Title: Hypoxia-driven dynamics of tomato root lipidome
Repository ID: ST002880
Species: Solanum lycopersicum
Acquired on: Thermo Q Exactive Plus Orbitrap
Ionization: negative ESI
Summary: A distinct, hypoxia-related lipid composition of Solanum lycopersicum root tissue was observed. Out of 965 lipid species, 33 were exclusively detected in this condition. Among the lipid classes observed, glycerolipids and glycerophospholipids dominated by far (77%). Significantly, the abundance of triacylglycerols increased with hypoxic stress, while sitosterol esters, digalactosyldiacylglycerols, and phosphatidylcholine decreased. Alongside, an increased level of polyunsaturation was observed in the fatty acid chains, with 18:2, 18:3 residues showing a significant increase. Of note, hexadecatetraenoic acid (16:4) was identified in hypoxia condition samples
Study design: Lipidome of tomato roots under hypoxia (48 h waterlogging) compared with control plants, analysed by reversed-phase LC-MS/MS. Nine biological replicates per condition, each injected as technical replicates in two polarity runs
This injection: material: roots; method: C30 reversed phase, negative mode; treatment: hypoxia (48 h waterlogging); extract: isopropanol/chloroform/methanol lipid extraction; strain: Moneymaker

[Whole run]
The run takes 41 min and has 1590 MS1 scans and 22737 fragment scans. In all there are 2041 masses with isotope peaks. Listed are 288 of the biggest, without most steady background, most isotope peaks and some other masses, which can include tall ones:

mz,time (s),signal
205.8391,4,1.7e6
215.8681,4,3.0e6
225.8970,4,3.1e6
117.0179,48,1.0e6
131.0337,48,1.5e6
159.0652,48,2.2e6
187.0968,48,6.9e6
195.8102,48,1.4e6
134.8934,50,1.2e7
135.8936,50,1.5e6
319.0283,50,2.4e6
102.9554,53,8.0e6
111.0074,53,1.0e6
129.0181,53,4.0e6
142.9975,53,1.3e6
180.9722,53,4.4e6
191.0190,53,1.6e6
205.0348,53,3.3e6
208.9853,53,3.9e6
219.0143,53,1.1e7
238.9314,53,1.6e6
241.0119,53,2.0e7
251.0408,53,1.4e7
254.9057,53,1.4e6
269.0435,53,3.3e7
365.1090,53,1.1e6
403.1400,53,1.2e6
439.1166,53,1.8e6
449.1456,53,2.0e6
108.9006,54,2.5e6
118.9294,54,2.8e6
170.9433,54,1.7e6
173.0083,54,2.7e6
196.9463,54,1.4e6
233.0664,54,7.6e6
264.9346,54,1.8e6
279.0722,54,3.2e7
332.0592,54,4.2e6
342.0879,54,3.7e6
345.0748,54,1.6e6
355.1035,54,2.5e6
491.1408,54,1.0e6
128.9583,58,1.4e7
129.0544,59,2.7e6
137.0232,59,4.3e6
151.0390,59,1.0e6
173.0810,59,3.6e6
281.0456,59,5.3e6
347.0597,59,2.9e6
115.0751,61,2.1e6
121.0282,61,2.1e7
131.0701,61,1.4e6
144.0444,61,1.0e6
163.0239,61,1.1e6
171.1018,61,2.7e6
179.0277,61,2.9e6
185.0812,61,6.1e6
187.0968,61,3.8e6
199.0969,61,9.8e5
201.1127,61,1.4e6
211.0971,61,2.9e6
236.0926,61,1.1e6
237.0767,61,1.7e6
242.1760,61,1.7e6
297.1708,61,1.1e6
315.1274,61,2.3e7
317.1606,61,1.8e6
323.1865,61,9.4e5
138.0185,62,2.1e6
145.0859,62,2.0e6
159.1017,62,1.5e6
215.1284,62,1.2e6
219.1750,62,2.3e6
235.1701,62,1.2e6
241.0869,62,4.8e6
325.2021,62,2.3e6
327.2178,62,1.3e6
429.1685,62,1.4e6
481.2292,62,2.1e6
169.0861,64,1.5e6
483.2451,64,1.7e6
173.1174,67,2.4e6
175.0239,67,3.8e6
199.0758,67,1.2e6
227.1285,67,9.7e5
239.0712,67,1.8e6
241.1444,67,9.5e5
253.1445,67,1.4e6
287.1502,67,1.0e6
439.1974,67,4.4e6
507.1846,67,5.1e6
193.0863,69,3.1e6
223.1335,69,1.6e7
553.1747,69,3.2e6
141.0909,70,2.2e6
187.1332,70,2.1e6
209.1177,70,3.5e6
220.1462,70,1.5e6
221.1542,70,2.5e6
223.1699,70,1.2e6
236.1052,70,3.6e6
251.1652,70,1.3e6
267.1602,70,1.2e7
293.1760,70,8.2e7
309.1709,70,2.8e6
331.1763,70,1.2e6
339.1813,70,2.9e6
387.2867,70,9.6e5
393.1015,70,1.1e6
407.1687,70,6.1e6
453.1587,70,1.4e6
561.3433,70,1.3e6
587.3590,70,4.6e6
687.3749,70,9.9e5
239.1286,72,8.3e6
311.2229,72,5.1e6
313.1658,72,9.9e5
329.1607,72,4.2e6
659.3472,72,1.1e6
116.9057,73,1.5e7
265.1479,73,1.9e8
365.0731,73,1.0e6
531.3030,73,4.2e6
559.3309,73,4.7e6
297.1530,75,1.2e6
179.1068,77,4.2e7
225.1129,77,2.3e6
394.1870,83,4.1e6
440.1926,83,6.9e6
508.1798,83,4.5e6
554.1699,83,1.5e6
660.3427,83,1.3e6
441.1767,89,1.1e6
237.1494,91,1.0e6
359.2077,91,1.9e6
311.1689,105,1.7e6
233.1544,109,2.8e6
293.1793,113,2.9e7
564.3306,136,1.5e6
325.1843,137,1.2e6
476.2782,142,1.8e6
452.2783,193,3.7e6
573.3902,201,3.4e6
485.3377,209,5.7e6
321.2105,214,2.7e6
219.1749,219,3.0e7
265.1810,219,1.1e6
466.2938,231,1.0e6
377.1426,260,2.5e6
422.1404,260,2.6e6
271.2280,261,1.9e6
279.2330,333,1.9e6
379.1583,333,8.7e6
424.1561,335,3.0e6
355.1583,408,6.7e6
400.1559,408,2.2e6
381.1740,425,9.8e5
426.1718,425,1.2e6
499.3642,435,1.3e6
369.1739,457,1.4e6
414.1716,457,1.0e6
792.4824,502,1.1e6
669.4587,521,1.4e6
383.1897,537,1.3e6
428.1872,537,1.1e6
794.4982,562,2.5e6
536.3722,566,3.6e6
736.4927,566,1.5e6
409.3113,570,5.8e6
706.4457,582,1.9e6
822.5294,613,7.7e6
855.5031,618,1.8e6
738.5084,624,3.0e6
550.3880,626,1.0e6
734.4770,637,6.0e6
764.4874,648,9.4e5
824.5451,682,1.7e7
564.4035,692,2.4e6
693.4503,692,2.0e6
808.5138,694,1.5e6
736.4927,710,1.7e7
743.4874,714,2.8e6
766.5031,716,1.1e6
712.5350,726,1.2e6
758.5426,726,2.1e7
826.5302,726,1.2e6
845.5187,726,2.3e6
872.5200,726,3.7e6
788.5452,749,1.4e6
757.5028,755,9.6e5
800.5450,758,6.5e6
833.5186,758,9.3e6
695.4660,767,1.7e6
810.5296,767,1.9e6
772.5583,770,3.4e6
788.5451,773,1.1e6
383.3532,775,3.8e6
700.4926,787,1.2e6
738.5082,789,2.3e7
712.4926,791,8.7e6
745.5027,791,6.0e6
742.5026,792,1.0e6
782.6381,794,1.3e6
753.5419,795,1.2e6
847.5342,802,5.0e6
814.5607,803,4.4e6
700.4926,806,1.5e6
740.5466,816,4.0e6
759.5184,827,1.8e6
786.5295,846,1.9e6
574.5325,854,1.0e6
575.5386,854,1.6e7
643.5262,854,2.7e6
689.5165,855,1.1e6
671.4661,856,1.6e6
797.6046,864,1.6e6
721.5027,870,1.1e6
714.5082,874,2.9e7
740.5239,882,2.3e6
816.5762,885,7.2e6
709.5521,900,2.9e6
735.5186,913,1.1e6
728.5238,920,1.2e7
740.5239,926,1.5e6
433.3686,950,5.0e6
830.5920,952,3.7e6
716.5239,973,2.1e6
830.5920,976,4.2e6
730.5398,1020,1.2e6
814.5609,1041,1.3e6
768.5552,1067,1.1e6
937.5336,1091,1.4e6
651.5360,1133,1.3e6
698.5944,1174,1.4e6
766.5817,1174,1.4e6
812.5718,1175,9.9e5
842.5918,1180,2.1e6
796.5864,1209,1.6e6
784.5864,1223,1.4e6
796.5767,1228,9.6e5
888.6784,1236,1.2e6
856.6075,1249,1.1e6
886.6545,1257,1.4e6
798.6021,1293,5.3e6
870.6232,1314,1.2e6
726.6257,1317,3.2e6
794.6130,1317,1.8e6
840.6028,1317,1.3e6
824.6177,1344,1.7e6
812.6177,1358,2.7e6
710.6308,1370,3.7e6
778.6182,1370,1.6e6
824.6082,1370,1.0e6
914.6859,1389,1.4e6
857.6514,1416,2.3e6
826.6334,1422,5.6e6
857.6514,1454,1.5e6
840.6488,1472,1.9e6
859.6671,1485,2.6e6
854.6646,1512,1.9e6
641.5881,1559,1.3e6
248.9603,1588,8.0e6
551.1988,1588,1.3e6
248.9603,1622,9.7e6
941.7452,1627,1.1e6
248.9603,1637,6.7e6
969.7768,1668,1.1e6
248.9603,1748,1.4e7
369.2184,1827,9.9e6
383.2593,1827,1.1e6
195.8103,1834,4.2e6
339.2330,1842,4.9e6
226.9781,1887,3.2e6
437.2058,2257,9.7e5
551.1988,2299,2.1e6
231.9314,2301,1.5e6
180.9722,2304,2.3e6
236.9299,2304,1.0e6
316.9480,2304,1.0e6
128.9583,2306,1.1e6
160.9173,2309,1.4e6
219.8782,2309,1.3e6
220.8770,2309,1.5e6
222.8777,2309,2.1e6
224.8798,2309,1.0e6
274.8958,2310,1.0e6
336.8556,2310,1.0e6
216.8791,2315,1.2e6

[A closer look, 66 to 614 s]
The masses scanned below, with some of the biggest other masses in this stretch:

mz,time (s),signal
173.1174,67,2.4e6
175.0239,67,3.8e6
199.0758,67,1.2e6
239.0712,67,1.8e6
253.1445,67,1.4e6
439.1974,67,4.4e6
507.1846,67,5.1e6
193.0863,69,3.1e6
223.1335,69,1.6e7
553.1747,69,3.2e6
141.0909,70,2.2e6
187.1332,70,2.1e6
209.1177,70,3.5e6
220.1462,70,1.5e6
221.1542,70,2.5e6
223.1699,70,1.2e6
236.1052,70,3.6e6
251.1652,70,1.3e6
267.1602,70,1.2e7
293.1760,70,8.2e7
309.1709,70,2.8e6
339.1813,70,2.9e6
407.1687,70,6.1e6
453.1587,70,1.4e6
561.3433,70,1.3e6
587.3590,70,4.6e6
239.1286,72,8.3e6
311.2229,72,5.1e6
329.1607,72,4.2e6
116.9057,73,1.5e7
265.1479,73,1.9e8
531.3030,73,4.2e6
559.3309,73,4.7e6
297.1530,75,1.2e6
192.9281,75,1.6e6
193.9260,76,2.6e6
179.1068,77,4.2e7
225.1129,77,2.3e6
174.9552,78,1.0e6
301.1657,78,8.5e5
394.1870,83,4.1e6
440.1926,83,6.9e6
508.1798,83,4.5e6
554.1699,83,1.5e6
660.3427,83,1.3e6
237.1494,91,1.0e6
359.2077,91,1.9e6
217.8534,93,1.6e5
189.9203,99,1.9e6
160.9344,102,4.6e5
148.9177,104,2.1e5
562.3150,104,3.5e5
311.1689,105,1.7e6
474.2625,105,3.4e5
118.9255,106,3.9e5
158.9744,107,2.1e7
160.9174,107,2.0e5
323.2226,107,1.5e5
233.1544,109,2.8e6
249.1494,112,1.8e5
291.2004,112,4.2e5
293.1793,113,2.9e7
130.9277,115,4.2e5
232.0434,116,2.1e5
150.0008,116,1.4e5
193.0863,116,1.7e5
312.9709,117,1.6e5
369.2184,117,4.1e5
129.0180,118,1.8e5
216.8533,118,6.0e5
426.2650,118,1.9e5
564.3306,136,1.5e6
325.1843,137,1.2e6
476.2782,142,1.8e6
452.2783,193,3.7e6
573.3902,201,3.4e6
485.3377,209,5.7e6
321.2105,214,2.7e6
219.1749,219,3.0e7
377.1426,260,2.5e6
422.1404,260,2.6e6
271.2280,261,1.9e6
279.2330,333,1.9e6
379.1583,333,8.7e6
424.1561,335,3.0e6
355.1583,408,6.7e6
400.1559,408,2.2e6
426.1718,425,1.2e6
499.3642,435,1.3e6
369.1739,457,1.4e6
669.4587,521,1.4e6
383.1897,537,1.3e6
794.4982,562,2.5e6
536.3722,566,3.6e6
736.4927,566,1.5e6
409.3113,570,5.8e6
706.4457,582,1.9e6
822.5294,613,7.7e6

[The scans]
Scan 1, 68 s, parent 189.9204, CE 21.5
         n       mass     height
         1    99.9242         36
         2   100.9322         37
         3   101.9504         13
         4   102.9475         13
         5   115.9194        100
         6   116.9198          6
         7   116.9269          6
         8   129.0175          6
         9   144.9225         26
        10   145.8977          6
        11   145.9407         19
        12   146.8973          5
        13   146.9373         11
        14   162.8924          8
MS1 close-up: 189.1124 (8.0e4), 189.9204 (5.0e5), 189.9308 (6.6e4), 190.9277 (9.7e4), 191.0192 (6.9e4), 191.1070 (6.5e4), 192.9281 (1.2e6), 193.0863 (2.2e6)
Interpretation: Likely inorganic or metal-containing ion. Confidence 0.80.

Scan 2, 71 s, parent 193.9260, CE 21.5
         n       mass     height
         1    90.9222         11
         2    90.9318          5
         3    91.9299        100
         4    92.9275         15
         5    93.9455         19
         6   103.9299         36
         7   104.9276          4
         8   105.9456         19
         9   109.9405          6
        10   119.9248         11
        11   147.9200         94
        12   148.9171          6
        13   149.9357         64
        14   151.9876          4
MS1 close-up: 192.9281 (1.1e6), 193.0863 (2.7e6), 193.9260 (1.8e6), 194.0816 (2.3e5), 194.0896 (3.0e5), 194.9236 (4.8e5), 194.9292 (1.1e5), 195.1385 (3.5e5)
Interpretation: Likely inorganic or metal-containing ion. Confidence 0.80.

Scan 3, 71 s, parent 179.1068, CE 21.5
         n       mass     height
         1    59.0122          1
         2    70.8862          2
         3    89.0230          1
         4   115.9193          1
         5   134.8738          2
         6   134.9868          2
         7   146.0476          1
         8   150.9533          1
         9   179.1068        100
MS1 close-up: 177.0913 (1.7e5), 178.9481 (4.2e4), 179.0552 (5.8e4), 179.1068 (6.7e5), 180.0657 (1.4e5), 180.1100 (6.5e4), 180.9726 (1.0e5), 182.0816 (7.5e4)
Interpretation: Likely inorganic or metal-containing ion. This scan alone may not settle the call. Confidence 0.78.

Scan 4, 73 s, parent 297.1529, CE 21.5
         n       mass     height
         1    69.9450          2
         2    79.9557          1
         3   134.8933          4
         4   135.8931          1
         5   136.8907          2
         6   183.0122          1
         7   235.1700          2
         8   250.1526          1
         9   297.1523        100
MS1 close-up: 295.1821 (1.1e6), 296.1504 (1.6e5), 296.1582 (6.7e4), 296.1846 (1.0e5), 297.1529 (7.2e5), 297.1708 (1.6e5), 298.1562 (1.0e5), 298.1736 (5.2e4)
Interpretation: Tentative composition C16H25O3S-.

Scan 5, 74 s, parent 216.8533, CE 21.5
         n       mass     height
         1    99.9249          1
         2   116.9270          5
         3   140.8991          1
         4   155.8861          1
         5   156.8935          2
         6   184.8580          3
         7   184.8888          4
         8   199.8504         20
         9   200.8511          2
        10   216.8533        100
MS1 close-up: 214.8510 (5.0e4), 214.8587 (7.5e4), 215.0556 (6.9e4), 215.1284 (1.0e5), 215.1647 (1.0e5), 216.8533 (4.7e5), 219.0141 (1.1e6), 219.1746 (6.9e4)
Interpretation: Likely inorganic or metal-containing ion. Confidence 0.80.

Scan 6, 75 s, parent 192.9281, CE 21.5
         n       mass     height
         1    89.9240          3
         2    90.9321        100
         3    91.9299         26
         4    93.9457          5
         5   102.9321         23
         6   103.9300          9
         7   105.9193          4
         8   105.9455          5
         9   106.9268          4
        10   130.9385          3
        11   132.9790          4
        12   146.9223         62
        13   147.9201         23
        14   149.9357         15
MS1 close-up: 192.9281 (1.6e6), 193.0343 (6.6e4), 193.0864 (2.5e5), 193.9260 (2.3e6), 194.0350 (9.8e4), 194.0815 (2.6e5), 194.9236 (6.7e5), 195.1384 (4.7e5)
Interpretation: Likely inorganic or metal-containing ion. Confidence 0.80.

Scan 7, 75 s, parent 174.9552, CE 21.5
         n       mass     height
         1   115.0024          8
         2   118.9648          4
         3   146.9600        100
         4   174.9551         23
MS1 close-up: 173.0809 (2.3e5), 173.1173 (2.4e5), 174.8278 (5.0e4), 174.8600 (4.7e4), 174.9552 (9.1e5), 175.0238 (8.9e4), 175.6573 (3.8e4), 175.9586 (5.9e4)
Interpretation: Likely inorganic or metal-containing ion. Confidence 0.80.

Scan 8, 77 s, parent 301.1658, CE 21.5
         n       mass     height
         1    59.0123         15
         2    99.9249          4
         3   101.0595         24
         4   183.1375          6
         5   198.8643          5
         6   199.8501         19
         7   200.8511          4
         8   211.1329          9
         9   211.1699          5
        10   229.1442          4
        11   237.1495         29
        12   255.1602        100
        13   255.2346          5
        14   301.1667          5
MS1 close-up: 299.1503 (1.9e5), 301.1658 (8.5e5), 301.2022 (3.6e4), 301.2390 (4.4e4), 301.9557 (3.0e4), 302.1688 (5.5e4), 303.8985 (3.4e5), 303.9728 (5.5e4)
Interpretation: Composition C15H25O6-; not identified further. Confidence 0.99.
Peaks:
  301.1667 C15H25O6- precursor
  255.1602 C14H23O4- (loss of CH2O2)
  237.1495 C14H21O3- (loss of CH2O2 + H2O)
  211.1699 C13H23O2- (loss of C2H2O4)

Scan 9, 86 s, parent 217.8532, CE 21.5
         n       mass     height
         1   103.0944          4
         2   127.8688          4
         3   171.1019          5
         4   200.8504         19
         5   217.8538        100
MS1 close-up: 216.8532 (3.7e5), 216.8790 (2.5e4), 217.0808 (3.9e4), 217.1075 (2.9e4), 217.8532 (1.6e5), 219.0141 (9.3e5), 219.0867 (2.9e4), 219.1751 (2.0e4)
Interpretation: Likely inorganic or metal-containing ion. Confidence 0.65.

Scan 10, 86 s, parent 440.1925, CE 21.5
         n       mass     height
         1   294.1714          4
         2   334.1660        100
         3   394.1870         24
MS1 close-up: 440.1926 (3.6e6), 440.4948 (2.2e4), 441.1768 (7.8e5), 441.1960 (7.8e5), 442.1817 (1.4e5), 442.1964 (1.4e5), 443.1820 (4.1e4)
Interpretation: Composition C21H30NO9-; not identified further. Confidence 1.00.
Peaks:
  394.1870 C20H28NO7- (loss of CH2O2)
  334.1660 C18H24NO5-

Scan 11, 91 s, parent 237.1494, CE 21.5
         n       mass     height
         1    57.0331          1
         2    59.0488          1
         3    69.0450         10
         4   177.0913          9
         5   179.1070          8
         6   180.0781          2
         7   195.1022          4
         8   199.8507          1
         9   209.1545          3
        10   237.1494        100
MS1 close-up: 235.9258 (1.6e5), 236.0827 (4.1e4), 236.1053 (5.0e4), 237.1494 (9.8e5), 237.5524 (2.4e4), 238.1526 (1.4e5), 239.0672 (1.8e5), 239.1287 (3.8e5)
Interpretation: Ion C14H21O3-, likely [M-H]- of C14H22O3; structure open. Confidence 0.84.
Peaks:
  237.1494 C14H21O3- precursor
  209.1545 C13H21O2- (loss of CO)
  195.1022 C11H15O3- (loss of C3H6)
  180.0781 C10H12O3-•
  179.1070 C11H15O2- (loss of C3H6O)
  177.0913 C11H13O2- (loss of C3H8O)

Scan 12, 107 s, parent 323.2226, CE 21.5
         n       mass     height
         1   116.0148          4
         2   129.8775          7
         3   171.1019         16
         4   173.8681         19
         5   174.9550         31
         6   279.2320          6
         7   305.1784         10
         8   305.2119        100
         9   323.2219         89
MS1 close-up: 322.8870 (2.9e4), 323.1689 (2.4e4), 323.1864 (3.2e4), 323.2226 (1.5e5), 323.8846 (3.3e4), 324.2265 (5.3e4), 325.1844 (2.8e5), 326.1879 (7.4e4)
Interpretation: Composition C19H31O4-; not identified further. Confidence 0.99.
Peaks:
  323.2219 C19H31O4- precursor
  305.2119 C19H29O3- (loss of H2O)
  279.2320 C18H31O2- (loss of CO2)
  171.1019 C9H15O3-

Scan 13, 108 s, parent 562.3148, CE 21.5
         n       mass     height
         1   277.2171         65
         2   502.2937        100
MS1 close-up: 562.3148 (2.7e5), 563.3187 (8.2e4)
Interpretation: [M+HCOO]- of LPC 18:3, C26H48NO7P (rule-based lipid annotation).
Peaks:
  502.2937 C25H45NO7P- (loss of C2H4O2)
  277.2171 C18H29O2-

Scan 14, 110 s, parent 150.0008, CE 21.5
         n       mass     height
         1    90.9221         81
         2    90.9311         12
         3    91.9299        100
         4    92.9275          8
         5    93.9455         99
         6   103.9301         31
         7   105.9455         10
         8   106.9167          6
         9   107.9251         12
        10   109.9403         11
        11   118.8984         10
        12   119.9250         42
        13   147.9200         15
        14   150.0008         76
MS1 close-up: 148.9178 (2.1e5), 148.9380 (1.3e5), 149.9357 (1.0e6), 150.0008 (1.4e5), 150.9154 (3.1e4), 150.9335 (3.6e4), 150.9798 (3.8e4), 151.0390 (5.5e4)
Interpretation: Likely inorganic or metal-containing ion. Confidence 0.80. The spectrum may be mixed.

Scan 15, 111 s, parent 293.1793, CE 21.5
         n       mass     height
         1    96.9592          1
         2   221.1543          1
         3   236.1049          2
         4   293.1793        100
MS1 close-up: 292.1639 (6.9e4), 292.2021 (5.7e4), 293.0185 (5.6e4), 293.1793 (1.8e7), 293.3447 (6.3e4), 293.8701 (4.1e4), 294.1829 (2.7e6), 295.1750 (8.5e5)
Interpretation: Likely Myristyl sulfate, CCCCCCCCCCCCCCOS(=O)(=O)O or a close isomer (C14H30O4S, [M-H]-). Confidence 0.79. Class: Organic sulfuric acids and derivatives.
Peaks:
  293.1793 C14H29O4S- precursor
  221.1543 C14H21O2-
  96.9592 HO4S-

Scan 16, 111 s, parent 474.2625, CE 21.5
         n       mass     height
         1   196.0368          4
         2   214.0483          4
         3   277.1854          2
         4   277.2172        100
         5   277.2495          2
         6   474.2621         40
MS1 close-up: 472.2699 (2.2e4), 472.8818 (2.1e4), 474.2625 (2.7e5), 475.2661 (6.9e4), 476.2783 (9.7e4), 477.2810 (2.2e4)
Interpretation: lysophosphatidylethanolamine; LPE 18:3; C23H42NO7P; [M-H]-.
Peaks:
  474.2621 C23H41NO7P- precursor
  277.2172 C18H29O2-

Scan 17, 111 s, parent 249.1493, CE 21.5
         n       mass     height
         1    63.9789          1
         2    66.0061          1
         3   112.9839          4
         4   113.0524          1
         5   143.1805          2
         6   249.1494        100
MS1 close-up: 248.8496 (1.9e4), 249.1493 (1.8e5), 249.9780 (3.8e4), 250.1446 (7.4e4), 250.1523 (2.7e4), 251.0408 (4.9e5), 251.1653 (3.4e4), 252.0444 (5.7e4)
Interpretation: Tentative composition C15H21O3-. This scan alone may not settle the call.

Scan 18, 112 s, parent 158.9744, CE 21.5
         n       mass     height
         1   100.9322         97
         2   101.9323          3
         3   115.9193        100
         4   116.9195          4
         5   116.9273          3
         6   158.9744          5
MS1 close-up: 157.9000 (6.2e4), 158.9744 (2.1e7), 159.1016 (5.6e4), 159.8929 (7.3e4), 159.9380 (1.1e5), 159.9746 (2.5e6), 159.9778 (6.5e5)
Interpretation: Likely inorganic or metal-containing ion. Confidence 0.80.

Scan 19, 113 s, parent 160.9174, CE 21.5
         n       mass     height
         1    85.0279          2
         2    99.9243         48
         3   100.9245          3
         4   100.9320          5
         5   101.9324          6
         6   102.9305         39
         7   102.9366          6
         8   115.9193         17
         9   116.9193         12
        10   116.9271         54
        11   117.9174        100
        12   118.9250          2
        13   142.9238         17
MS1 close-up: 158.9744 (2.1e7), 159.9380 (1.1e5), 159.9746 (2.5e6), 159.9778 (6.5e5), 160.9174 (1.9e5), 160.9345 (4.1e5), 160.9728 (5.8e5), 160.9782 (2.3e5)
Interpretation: Likely inorganic or metal-containing ion. Confidence 0.80. The spectrum may be mixed.

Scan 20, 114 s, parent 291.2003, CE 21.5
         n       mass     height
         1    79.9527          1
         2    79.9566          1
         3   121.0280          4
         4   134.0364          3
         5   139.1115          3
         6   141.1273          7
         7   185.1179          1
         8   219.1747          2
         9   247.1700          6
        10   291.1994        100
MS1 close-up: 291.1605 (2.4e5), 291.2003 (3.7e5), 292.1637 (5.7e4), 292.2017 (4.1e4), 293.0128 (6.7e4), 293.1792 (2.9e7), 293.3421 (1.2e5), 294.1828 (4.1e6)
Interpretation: Tentative composition C15H31O3S-.

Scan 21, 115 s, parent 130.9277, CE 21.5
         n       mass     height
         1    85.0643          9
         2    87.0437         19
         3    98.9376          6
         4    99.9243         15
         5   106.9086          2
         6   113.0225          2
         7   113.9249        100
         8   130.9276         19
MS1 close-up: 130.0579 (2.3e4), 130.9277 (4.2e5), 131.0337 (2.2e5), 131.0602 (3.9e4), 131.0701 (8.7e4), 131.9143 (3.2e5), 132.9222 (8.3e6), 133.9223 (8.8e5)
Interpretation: Likely inorganic or metal-containing ion. Confidence 0.80.

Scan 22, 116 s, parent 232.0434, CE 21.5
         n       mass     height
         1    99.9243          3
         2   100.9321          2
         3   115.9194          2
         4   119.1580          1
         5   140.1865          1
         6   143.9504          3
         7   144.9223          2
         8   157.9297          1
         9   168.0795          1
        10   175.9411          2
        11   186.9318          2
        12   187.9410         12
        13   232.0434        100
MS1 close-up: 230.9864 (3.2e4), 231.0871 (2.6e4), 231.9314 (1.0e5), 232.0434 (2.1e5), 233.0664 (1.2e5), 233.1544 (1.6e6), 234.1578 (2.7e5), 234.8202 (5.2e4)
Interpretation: Likely inorganic or metal-containing ion. Confidence 0.80.

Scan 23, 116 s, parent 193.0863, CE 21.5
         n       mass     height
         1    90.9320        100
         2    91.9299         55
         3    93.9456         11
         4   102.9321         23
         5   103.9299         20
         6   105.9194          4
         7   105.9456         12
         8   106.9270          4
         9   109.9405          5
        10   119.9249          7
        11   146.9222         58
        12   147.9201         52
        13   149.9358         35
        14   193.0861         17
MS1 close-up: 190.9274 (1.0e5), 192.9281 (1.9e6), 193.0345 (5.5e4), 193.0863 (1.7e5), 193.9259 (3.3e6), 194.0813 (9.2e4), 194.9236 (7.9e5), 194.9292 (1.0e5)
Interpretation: Likely inorganic or metal-containing ion. Confidence 0.80. The spectrum may be mixed.

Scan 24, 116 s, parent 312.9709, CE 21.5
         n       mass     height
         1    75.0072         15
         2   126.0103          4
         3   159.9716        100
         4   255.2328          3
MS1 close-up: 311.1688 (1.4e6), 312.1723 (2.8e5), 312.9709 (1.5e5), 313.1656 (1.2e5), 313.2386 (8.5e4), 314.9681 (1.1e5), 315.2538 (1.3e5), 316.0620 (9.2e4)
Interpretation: [M-H]- of C13H9Cl3N2O, probably Triclocarban, O=C(Nc1ccc(Cl)cc1)Nc1ccc(Cl)c(Cl)c1. Confidence 0.87. Class: Benzene and substituted derivatives. The spectrum may be mixed.
Possible structures for C13H9Cl3N2O [M-H]- (probability):
  Triclocarban, O=C(Nc1ccc(Cl)cc1)Nc1ccc(Cl)c(Cl)c1 87%
  none of these 13%

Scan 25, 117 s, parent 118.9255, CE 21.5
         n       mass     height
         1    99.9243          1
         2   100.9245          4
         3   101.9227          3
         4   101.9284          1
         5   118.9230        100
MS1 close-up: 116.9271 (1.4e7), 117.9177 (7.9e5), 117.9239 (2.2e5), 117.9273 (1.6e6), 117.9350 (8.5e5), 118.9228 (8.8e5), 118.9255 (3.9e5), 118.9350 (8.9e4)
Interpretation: Likely inorganic or metal-containing ion. Confidence 0.80.

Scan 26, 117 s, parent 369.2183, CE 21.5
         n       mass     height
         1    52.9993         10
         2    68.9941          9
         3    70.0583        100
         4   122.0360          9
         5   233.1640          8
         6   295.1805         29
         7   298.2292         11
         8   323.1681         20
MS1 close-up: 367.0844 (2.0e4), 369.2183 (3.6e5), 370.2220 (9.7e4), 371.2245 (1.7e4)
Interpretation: Tentative composition C22H29N2O3-. This scan alone may not settle the call.

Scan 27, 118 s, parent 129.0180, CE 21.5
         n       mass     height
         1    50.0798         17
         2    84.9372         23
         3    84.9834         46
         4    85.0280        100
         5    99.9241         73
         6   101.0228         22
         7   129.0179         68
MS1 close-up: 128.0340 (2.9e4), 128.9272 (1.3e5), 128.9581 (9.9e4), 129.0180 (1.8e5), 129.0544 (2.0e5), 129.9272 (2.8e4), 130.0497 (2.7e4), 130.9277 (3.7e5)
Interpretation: Likely inorganic or metal-containing ion. Confidence 0.80. The spectrum may be mixed.

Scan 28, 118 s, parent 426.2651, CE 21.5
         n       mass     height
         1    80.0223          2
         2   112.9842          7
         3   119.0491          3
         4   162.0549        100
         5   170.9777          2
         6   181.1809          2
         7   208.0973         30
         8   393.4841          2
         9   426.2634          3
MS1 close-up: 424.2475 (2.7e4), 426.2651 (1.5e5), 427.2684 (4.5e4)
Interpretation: Ion C26H36NO4-, likely [M-H]- of C26H37NO4; structure open.

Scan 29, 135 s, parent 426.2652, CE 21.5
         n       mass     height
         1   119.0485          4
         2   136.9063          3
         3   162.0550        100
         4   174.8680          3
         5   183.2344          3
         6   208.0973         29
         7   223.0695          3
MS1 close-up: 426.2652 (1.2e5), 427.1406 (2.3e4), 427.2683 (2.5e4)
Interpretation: Ion C26H36NO4-, likely [M-H]- of C26H37NO4; structure open. Confidence 0.96.
Peaks:
  208.0973 C11H14NO3-
  162.0550 C9H8NO2-

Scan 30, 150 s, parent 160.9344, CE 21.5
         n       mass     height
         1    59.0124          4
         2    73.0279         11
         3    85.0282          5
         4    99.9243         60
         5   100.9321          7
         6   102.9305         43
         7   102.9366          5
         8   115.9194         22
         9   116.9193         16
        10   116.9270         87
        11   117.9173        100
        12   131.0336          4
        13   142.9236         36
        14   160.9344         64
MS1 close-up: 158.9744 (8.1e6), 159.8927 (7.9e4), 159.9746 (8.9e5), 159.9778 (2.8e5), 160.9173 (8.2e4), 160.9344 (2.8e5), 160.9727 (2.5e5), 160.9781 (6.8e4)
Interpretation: Likely inorganic or metal-containing ion. Confidence 0.80. The spectrum may be mixed.

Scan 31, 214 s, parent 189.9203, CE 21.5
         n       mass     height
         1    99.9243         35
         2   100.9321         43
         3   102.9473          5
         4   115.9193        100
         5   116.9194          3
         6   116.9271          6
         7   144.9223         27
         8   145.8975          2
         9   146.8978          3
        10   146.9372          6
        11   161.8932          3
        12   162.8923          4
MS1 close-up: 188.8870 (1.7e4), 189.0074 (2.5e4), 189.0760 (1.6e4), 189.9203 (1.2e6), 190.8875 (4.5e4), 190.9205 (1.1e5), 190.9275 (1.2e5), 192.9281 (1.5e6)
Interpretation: Likely inorganic or metal-containing ion. Confidence 0.80.

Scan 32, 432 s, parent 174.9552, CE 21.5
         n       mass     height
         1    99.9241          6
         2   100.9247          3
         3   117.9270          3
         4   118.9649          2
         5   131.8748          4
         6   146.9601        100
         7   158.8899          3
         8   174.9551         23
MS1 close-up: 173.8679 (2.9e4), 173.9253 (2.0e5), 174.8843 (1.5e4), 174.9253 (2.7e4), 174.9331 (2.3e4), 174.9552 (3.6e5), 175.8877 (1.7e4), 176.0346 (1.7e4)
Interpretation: Likely inorganic or metal-containing ion. Confidence 0.80.

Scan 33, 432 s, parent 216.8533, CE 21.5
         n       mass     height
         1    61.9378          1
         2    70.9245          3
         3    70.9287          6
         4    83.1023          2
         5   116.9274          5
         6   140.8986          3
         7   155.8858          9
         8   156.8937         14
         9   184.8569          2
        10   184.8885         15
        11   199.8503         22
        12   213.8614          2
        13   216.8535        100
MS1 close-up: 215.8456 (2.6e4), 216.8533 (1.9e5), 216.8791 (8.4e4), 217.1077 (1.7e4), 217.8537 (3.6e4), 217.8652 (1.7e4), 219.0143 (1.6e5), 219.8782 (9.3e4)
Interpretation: Likely inorganic or metal-containing ion. Confidence 0.80.

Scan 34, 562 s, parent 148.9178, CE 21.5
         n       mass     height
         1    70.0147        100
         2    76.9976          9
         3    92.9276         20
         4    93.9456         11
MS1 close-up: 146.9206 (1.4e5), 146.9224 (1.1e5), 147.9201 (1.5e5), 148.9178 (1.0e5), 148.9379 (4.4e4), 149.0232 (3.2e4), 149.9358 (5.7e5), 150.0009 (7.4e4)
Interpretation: Likely inorganic or metal-containing ion. This scan alone may not settle the call. Confidence 0.78.

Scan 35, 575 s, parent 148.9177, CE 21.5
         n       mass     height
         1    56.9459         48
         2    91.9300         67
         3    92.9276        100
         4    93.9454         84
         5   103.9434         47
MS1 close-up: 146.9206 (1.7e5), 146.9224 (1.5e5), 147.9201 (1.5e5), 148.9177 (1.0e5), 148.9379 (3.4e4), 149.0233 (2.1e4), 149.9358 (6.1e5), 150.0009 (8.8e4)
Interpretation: Likely inorganic or metal-containing ion. Confidence 0.65.

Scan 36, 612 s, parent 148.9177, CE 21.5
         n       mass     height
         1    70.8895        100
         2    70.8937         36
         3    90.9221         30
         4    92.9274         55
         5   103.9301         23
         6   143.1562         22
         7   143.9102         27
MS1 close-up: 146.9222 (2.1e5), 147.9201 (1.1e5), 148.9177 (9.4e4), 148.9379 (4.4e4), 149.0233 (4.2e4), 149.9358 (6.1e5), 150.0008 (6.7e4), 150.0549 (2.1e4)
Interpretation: Likely inorganic or metal-containing ion. Confidence 0.80.

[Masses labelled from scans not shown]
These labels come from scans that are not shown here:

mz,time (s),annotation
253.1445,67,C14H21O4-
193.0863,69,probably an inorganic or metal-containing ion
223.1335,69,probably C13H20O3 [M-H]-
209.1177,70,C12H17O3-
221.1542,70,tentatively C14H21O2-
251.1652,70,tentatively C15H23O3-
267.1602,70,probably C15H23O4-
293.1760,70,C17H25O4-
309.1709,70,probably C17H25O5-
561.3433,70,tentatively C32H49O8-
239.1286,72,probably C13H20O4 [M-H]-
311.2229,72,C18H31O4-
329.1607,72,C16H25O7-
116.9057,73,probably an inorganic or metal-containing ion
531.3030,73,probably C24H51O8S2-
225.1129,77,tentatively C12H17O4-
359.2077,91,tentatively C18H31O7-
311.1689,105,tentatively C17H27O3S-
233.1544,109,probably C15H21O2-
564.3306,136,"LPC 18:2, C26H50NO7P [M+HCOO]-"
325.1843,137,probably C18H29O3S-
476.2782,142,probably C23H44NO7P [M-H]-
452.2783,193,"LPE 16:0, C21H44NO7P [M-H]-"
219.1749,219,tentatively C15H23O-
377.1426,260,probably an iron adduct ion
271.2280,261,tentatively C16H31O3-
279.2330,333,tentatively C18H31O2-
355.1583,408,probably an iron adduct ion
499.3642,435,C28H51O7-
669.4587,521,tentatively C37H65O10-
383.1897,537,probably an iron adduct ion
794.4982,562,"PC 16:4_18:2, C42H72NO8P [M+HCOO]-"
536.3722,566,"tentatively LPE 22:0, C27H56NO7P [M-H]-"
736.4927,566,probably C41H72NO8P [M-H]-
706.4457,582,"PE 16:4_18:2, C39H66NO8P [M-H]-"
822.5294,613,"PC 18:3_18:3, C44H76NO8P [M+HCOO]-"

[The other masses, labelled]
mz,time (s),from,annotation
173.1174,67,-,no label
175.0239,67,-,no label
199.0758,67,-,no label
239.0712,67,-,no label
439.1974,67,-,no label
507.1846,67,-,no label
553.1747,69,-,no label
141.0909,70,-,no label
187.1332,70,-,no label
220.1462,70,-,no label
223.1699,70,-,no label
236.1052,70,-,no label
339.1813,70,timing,probably [M+HCOO]- of the molecule that gives 293.1760 (C17H26O4)
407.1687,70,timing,probably [M+CF3COO]- of the molecule that gives 293.1760 (C17H26O4)
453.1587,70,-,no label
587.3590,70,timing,probably [2M-H]- of the molecule that gives 293.1760 (C17H26O4)
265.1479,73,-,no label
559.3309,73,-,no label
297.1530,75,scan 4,tentatively C16H25O3S-
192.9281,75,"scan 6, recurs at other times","probably an inorganic or metal-containing ion (perhaps background, or a peak's tail)"
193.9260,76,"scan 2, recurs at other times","probably an inorganic or metal-containing ion (perhaps background, or a peak's tail)"
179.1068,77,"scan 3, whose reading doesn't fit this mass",no label
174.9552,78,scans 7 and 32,probably an inorganic or metal-containing ion
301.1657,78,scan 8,C15H25O6-
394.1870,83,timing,probably [M-H]- of the molecule that gives 440.1926 (C20H29NO7)
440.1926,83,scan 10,"C21H30NO9-, which with 394.1870 and 508.1798 fits [M+HCOO]- of C20H29NO7"
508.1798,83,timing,probably [M+HCOO+HCOONa]- of the molecule that gives 440.1926 (C20H29NO7)
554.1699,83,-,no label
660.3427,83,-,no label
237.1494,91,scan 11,probably C14H22O3 [M-H]-
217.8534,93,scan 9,probably an inorganic or metal-containing ion
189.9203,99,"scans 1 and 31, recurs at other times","probably an inorganic or metal-containing ion (perhaps background, or a peak's tail)"
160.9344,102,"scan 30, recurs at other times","probably an inorganic or metal-containing ion (perhaps background, or a peak's tail)"
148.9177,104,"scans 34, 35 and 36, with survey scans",probably an isotope peak of 146.9206
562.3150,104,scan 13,"LPC 18:3, C26H48NO7P [M+HCOO]-"
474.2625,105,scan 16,"LPE 18:3, C23H42NO7P [M-H]-"
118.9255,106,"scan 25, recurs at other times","probably an inorganic or metal-containing ion (perhaps background, or a peak's tail)"
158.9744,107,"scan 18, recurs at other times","probably an inorganic or metal-containing ion (perhaps background, or a peak's tail)"
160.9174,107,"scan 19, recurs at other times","probably an inorganic or metal-containing ion (perhaps background, or a peak's tail)"
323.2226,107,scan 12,C19H31O4-
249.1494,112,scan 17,tentatively C15H21O3-
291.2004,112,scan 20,tentatively C15H31O3S-
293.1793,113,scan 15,"likely Myristyl sulfate or an isomer, C14H30O4S [M-H]-, usually a lab contaminant"
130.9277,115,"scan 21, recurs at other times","probably an inorganic or metal-containing ion (perhaps background, or a peak's tail)"
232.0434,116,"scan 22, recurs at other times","probably an inorganic or metal-containing ion (perhaps background, or a peak's tail)"
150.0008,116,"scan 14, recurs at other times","probably an inorganic or metal-containing ion (perhaps background, or a peak's tail)"
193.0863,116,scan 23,probably an inorganic or metal-containing ion
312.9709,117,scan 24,"likely Triclocarban, C13H9Cl3N2O [M-H]- (the spectrum may be mixed), usually a lab contaminant"
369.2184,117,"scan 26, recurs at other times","tentatively C22H29N2O3- (perhaps background, or a peak's tail)"
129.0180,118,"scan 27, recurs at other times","probably an inorganic or metal-containing ion (perhaps background, or a peak's tail)"
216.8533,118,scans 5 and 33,probably an inorganic or metal-containing ion
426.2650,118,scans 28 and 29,probably C26H37NO4 [M-H]-
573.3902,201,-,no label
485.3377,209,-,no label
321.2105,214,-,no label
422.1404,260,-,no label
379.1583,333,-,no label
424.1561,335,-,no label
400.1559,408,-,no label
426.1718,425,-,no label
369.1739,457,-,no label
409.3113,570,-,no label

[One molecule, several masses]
- At 70 s, 4 masses probably come from one molecule, C17H26O4: 293.1760 [M-H]-, 339.1813 [M+HCOO]-, 407.1687 [M+CF3COO]- and 587.3590 [2M-H]-.
- At 83 s, 3 masses probably come from one molecule, C20H29NO7: 440.1926 [M+HCOO]-, 394.1870 [M-H]- and 508.1798 [M+HCOO+HCOONa]-.